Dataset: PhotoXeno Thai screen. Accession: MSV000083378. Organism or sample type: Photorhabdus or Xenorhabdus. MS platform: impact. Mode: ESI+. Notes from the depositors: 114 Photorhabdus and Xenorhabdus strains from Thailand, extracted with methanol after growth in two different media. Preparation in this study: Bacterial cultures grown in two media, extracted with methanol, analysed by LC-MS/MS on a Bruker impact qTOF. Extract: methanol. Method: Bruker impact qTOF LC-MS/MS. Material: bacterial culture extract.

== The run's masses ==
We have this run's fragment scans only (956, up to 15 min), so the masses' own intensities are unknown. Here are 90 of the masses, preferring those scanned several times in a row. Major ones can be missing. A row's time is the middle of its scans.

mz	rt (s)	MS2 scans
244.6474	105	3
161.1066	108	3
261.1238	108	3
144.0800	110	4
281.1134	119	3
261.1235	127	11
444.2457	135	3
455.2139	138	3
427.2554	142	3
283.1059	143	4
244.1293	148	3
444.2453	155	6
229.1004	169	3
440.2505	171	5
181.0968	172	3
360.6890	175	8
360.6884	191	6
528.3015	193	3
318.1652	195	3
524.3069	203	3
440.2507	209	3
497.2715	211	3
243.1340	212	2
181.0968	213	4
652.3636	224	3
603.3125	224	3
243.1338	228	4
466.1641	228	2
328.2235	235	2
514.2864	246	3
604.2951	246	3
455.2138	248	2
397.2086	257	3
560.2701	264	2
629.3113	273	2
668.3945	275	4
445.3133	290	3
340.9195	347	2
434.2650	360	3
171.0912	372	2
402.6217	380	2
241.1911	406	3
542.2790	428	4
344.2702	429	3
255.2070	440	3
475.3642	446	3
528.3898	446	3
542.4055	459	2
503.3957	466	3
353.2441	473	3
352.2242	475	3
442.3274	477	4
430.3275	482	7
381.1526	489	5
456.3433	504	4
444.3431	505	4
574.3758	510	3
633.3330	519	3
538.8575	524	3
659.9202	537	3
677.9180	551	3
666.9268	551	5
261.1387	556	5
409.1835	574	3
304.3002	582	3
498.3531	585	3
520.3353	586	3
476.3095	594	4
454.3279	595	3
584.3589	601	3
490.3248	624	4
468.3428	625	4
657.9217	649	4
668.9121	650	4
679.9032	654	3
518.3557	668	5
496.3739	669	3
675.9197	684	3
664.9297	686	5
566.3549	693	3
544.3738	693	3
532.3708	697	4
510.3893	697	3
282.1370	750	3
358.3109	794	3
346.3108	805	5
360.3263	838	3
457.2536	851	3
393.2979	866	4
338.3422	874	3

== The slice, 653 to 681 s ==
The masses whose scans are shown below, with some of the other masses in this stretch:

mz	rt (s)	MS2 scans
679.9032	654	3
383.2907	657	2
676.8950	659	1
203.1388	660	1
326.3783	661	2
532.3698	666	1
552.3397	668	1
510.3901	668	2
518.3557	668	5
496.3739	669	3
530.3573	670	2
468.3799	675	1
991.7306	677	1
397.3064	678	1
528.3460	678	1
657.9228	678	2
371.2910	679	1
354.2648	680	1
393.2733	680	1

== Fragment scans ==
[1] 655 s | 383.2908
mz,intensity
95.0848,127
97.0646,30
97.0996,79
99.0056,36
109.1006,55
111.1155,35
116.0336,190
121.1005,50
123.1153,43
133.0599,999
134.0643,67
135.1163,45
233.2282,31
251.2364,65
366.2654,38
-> A weak lead: FA 17:1 amide of asparagine, C21H38N2O4, [M+H]+. Estimated probability 0.51.
Peak assignments:
  251.2364: C17H31O+
  135.1163: C10H15+
  133.0599: C4H9N2O3+
  123.1153: C9H15+
  121.1005: C9H13+
  116.0336: C4H6NO3+
  109.1006: C8H13+
  97.0996: C7H13+
  95.0848: C7H11+

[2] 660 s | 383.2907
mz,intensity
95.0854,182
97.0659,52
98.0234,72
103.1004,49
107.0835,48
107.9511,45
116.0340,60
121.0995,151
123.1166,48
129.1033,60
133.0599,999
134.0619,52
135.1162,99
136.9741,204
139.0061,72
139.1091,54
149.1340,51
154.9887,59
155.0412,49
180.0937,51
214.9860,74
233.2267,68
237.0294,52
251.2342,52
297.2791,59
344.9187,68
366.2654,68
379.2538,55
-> Ion C21H39N2O4+, likely [M+H]+ of C21H38N2O4; structure open. Estimated probability 0.97.
Peak assignments:
  251.2342: C17H31O+
  135.1162: C10H15+
  133.0599: C4H9N2O3+
  123.1166: C9H15+
  121.0995: C9H13+
  116.0340: C4H6NO3+
  98.0234: C4H4NO2+
  95.0854: C7H11+

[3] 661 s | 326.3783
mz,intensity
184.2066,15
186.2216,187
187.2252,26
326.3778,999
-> [M]+ of C22H48N: Didecyl-dimethylammonium, CCCCCCCCCC[N+](C)(C)CCCCCCCCCC, or an isomer much like it. Estimated probability 0.96.
Peak assignments:
  326.3778: C22H48N+ (precursor)
  186.2216: C12H28N+

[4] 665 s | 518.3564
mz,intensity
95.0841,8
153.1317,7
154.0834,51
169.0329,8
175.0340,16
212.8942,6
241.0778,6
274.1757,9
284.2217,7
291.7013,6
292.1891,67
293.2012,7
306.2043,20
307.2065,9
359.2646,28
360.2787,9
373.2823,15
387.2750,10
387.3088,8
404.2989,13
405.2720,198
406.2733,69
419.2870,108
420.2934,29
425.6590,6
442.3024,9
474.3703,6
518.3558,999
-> Ion C27H49N3NaO5+, likely [M+Na]+ of C27H49N3O5; structure open. Estimated probability 0.95.
Peak assignments:
  518.3558: C27H49N3NaO5+ (precursor)
  306.2043: C18H28NO3+
  292.1891: C17H26NO3+
  175.0340: C5H7N2O5+
  154.0834: C6H13NNaO2+
  95.0841: C7H11+

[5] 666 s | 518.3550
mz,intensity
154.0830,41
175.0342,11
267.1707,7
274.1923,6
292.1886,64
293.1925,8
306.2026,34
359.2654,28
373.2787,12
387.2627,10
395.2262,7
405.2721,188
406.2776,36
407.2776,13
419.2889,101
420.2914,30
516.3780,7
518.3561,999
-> Ion C27H49N3NaO5+, likely [M+Na]+ of C27H49N3O5; structure open. Estimated probability 0.98.
Peak assignments:
  518.3561: C27H49N3NaO5+ (precursor)
  419.2889: C24H39N2O4+
  373.2787: C21H38N2NaO2+
  292.1886: C17H26NO3+
  154.0830: C6H13NNaO2+

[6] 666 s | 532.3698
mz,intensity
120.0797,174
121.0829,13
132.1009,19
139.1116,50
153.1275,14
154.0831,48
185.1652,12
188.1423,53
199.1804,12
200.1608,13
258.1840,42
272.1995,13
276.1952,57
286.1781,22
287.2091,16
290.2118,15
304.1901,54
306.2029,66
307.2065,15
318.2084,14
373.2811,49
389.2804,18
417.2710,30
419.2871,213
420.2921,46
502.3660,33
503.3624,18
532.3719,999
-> Ion C28H51N3NaO5+, likely [M+Na]+ of C28H51N3O5; structure open. Estimated probability 0.90. Class: Peptidomimetics. Another ion of the same compound would help confirm this.
Peak assignments:
  532.3719: C28H51N3NaO5+ (precursor)
  304.1901: C18H26NO3+
  286.1781: C18H24NO2+
  276.1952: C17H26NO2+
  272.1995: C18H26NO+
  258.1840: C17H24NO+
  199.1804: C11H23N2O+
  188.1423: C13H18N+
  154.0831: C6H13NNaO2+
  153.1275: C10H17O+
  139.1116: C9H15O+
  132.1009: C6H14NO2+
  120.0797: C8H10N+

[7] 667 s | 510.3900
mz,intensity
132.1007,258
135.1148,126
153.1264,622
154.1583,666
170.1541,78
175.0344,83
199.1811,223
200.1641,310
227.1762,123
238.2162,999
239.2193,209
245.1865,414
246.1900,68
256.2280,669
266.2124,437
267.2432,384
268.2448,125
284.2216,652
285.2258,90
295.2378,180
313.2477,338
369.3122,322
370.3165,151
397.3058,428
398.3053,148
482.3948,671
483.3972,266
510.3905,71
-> Appears at about the same time as scan 6, and the two masses fit one molecule, C28H51N3O5, as [M+Na]+ there and [M+H]+ here. So this ion is probably C28H52N3O5+.
Peak assignments:
  510.3905: C28H52N3O5+ (precursor)
  482.3948: C27H52N3O4+ (loss of CO)
  398.3053: C26H40NO2+
  369.3122: C26H41O+
  313.2477: C17H33N2O3+
  295.2378: C17H31N2O2+
  284.2216: C16H30NO3+
  267.2432: C16H31N2O+
  245.1865: C15H23N3+•
  238.2162: C15H28NO+
  200.1641: C11H22NO2+
  175.0344: C5H7N2O5+
  154.1583: C10H20N+
  153.1264: C10H17O+
  135.1148: C10H15+
  132.1007: C6H14NO2+

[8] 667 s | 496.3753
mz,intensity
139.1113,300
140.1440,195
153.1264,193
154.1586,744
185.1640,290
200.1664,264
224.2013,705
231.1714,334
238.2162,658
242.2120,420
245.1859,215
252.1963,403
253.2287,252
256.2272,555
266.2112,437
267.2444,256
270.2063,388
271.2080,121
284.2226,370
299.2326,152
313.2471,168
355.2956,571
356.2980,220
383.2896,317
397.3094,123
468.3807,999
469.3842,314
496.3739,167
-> Comes out with scan 4, and together they fit one molecule, C27H49N3O5, as [M+Na]+ there and [M+H]+ here. The ion is then C27H50N3O5+.
Peak assignments:
  496.3739: C27H50N3O5+ (precursor)
  313.2471: C17H33N2O3+
  299.2326: C16H31N2O3+
  270.2063: C15H28NO3+
  266.2112: C16H28NO2+
  256.2272: C15H30NO2+
  245.1859: C12H25N2O3+
  238.2162: C15H28NO+
  185.1640: C10H21N2O+
  154.1586: C10H20N+
  153.1264: C10H17O+
  139.1113: C9H15O+

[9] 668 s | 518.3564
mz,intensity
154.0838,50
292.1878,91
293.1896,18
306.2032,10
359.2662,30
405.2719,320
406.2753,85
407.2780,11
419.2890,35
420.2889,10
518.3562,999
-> Ion C27H49N3NaO5+, likely [M+Na]+ of C27H49N3O5; structure open. Estimated probability 0.99. Class: Carboxylic acids and derivatives.
Peak assignments:
  518.3562: C27H49N3NaO5+ (precursor)
  419.2890: C24H39N2O4+
  154.0838: C6H13NNaO2+

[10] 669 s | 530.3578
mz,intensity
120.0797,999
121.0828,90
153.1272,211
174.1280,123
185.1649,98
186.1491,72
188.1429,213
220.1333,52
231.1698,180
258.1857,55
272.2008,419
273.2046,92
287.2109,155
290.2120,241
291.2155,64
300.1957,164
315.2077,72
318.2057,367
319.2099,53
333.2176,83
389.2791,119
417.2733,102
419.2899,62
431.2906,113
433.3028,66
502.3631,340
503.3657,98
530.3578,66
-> Ion C30H48N3O5+, likely [M+H]+ of C30H47N3O5; structure open. Estimated probability 0.99.
Peak assignments:
  530.3578: C30H48N3O5+ (precursor)
  502.3631: C29H48N3O4+ (loss of CO)
  433.3028: C25H41N2O4+ (loss of C5H7NO)
  318.2057: C19H28NO3+
  300.1957: C19H26NO2+
  287.2109: C18H27N2O+
  272.2008: C18H26NO+
  231.1698: C11H23N2O3+
  220.1333: C13H18NO2+
  188.1429: C13H18N+
  185.1649: C10H21N2O+
  153.1272: C10H17O+
  120.0797: C8H10N+

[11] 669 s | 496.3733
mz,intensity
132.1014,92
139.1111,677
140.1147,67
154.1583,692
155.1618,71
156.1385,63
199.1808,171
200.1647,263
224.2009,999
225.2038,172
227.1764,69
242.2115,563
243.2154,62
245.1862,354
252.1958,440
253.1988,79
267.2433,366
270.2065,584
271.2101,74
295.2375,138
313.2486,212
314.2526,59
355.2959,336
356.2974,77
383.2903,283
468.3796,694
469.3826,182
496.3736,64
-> Appears at about the same time as scan 4, and the two masses fit one molecule, C27H49N3O5, as [M+Na]+ there and [M+H]+ here. That would make the ion C27H50N3O5+.
Peak assignments:
  496.3736: C27H50N3O5+ (precursor)
  468.3796: C26H50N3O4+ (loss of CO)
  355.2959: C25H39O+
  313.2486: C17H33N2O3+
  295.2375: C17H31N2O2+
  252.1958: C15H26NO2+
  245.1862: C15H23N3+•
  242.2115: C14H28NO2+
  227.1764: C17H23+
  224.2009: C14H26NO+
  154.1583: C10H20N+
  139.1111: C9H15O+
  132.1014: C6H14NO2+

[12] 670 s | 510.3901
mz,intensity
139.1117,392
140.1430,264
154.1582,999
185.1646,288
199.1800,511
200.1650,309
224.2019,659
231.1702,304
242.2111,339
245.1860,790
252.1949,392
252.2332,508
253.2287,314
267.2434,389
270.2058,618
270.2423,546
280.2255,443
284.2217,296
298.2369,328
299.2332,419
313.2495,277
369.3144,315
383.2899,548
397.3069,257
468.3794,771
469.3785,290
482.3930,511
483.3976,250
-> Comes out with scan 6, and the two masses fit one molecule, C28H51N3O5, as [M+Na]+ there and [M+H]+ here. The ion is then C28H52N3O5+.
Peak assignments:
  482.3930: C27H52N3O4+ (loss of CO)
  468.3794: C26H50N3O4+ (loss of C2H2O)
  397.3069: C27H41O2+
  369.3144: C26H41O+
  298.2369: C17H32NO3+
  284.2217: C16H30NO3+
  280.2255: C17H30NO2+
  270.2423: C16H32NO2+
  270.2058: C15H28NO3+
  252.1949: C15H26NO2+
  245.1860: C12H25N2O3+
  242.2111: C14H28NO2+
  231.1702: C11H23N2O3+
  199.1800: C11H23N2O+
  185.1646: C10H21N2O+
  154.1582: C10H20N+
  140.1430: C9H18N+
  139.1117: C9H15O+
Chance of each structure for C28H51N3O5 [M+H]+:
  Xefoampeptide A, CCCCCCCC1CC(=O)NC(CC(C)C)C(=O)NC(CC(C)C)C(=O)NC(CC(C)C)C(=O)O1 (0.11)
  CCCCCCCCC1CC(=O)NC(CC(C)C)C(=O)NC(CC(C)C)C(=O)NC(C(C)C)C(=O)O1 (in silico) (0.05)
  none of these (0.84)

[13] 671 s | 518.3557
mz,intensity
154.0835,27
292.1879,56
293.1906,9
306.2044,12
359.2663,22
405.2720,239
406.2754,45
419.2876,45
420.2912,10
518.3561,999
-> Ion C27H49N3NaO5+, likely [M+Na]+ of C27H49N3O5; structure open. Estimated probability 0.99.
Peak assignments:
  518.3561: C27H49N3NaO5+ (precursor)
  306.2044: C18H28NO3+
  154.0835: C6H13NNaO2+

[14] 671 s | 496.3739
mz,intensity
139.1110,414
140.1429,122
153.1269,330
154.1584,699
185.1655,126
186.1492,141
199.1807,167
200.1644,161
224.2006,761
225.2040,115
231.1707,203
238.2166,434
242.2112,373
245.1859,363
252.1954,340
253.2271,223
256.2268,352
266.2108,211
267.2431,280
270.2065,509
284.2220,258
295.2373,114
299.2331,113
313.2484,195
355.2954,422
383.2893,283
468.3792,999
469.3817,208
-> Comes out with scan 4, and the two masses fit one molecule, C27H49N3O5, as [M+Na]+ there and [M+H]+ here. C27H49N3O5, [M+H]+: Xefoampeptide B or an isomer (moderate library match). N1C(=O)C(CC(C)C)NC(=O)C(CC(C)C)NC(=O)CC(CCCCCCC)OC(=O)C1C(C)C.
Peak assignments:
  468.3792: C26H50N3O4+ (loss of CO)
  284.2220: C16H30NO3+
  266.2108: C16H28NO2+
  256.2268: C15H30NO2+
  253.2271: C15H29N2O+
  238.2166: C15H28NO+
  231.1707: C14H21N3+•
  154.1584: C10H20N+
  153.1269: C10H17O+
  140.1429: C9H18N+

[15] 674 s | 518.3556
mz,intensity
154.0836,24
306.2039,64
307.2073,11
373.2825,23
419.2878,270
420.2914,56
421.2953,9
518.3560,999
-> Comes out with scan 14, and the two masses fit one molecule, C27H49N3O5, as [M+H]+ there and [M+Na]+ here. So this ion is probably C27H49N3NaO5+.
Peak assignments:
  518.3560: C27H49N3NaO5+ (precursor)
  154.0836: C6H13NNaO2+

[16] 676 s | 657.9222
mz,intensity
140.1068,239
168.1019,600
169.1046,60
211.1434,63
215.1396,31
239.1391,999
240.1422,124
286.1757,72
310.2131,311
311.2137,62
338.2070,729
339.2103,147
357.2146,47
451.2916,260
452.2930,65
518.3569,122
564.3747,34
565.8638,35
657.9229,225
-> Small ions: 168.1019 C9H14NO2+, 140.1068 C8H14NO+. No formula scored well. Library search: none.

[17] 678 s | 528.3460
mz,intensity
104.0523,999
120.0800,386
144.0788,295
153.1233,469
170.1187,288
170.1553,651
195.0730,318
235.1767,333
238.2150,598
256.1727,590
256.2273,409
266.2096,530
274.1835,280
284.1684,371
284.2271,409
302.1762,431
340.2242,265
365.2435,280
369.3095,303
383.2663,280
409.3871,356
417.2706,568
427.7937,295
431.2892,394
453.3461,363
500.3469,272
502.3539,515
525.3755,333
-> Precursor loses CO to 500.3469. Small ions: 120.0800 C8H10N+. No formula scored well. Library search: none.

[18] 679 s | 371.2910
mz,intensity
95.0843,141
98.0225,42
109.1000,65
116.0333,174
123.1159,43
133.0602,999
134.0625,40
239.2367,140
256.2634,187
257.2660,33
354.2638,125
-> [M+H]+ of C20H38N2O4; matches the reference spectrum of CCCCCCCCCCCCCCCC(=O)NC(CC(N)=O)C(=O)O. Chain, branch and double-bond positions are not determined.
Peak assignments:
  354.2638: C20H36NO4+ (loss of NH3)
  256.2634: C16H34NO+
  239.2367: C16H31O+
  133.0602: C4H9N2O3+
  123.1159: C9H15+
  116.0333: C4H6NO3+
  109.1000: C8H13+
  98.0225: C4H4NO2+
  95.0843: C7H11+

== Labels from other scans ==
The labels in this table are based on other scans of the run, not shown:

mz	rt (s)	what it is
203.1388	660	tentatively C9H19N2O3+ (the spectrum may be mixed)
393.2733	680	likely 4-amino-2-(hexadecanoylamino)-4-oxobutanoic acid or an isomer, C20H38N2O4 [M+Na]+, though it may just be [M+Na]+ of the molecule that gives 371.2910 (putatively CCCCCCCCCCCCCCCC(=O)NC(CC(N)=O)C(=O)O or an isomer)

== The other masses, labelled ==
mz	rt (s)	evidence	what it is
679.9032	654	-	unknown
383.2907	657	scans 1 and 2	tentatively FA 17:1 amide of asparagine, C21H38N2O4 [M+H]+
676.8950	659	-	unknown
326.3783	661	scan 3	Didecyl-dimethylammonium or an isomer, C22H48N [M]+, usually a lab contaminant
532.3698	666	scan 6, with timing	probably [M+Na]+ of the molecule that gives 510.3901 (C28H51N3O5)
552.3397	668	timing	probably [M+Na]+ of the molecule that gives 530.3573 (C30H47N3O5)
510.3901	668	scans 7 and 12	probably C28H51N3O5 [M+H]+
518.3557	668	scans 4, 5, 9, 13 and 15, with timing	probably [M+Na]+ of the molecule that gives 496.3739 (tentatively Xefoampeptide B or an isomer)
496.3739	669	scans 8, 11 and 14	tentatively Xefoampeptide B or an isomer, C27H49N3O5 [M+H]+
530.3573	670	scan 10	probably C30H47N3O5 [M+H]+
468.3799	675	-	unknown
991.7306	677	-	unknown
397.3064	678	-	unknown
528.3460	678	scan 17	unknown
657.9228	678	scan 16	unknown
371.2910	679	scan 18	putatively CCCCCCCCCCCCCCCC(=O)NC(CC(N)=O)C(=O)O or an isomer, C20H38N2O4 [M+H]+
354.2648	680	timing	probably [M+H-NH3]+ of the molecule that gives 371.2910 (putatively CCCCCCCCCCCCCCCC(=O)NC(CC(N)=O)C(=O)O or an isomer)

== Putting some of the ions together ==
- At 668 s, 2 masses probably come from one molecule, C28H51N3O5: 510.3901 [M+H]+ and 532.3698 [M+Na]+.
- At 669 s, 2 masses probably come from one molecule, tentatively Xefoampeptide B or an isomer (C27H49N3O5): 496.3739 [M+H]+ and 518.3557 [M+Na]+.
- At 670 s, 2 masses probably come from one molecule, C30H47N3O5: 530.3573 [M+H]+ and 552.3397 [M+Na]+.
- At 679 s, 2 masses probably come from one molecule, putatively CCCCCCCCCCCCCCCC(=O)NC(CC(N)=O)C(=O)O or an isomer (C20H38N2O4): 371.2910 [M+H]+ and 354.2648 [M+H-NH3]+.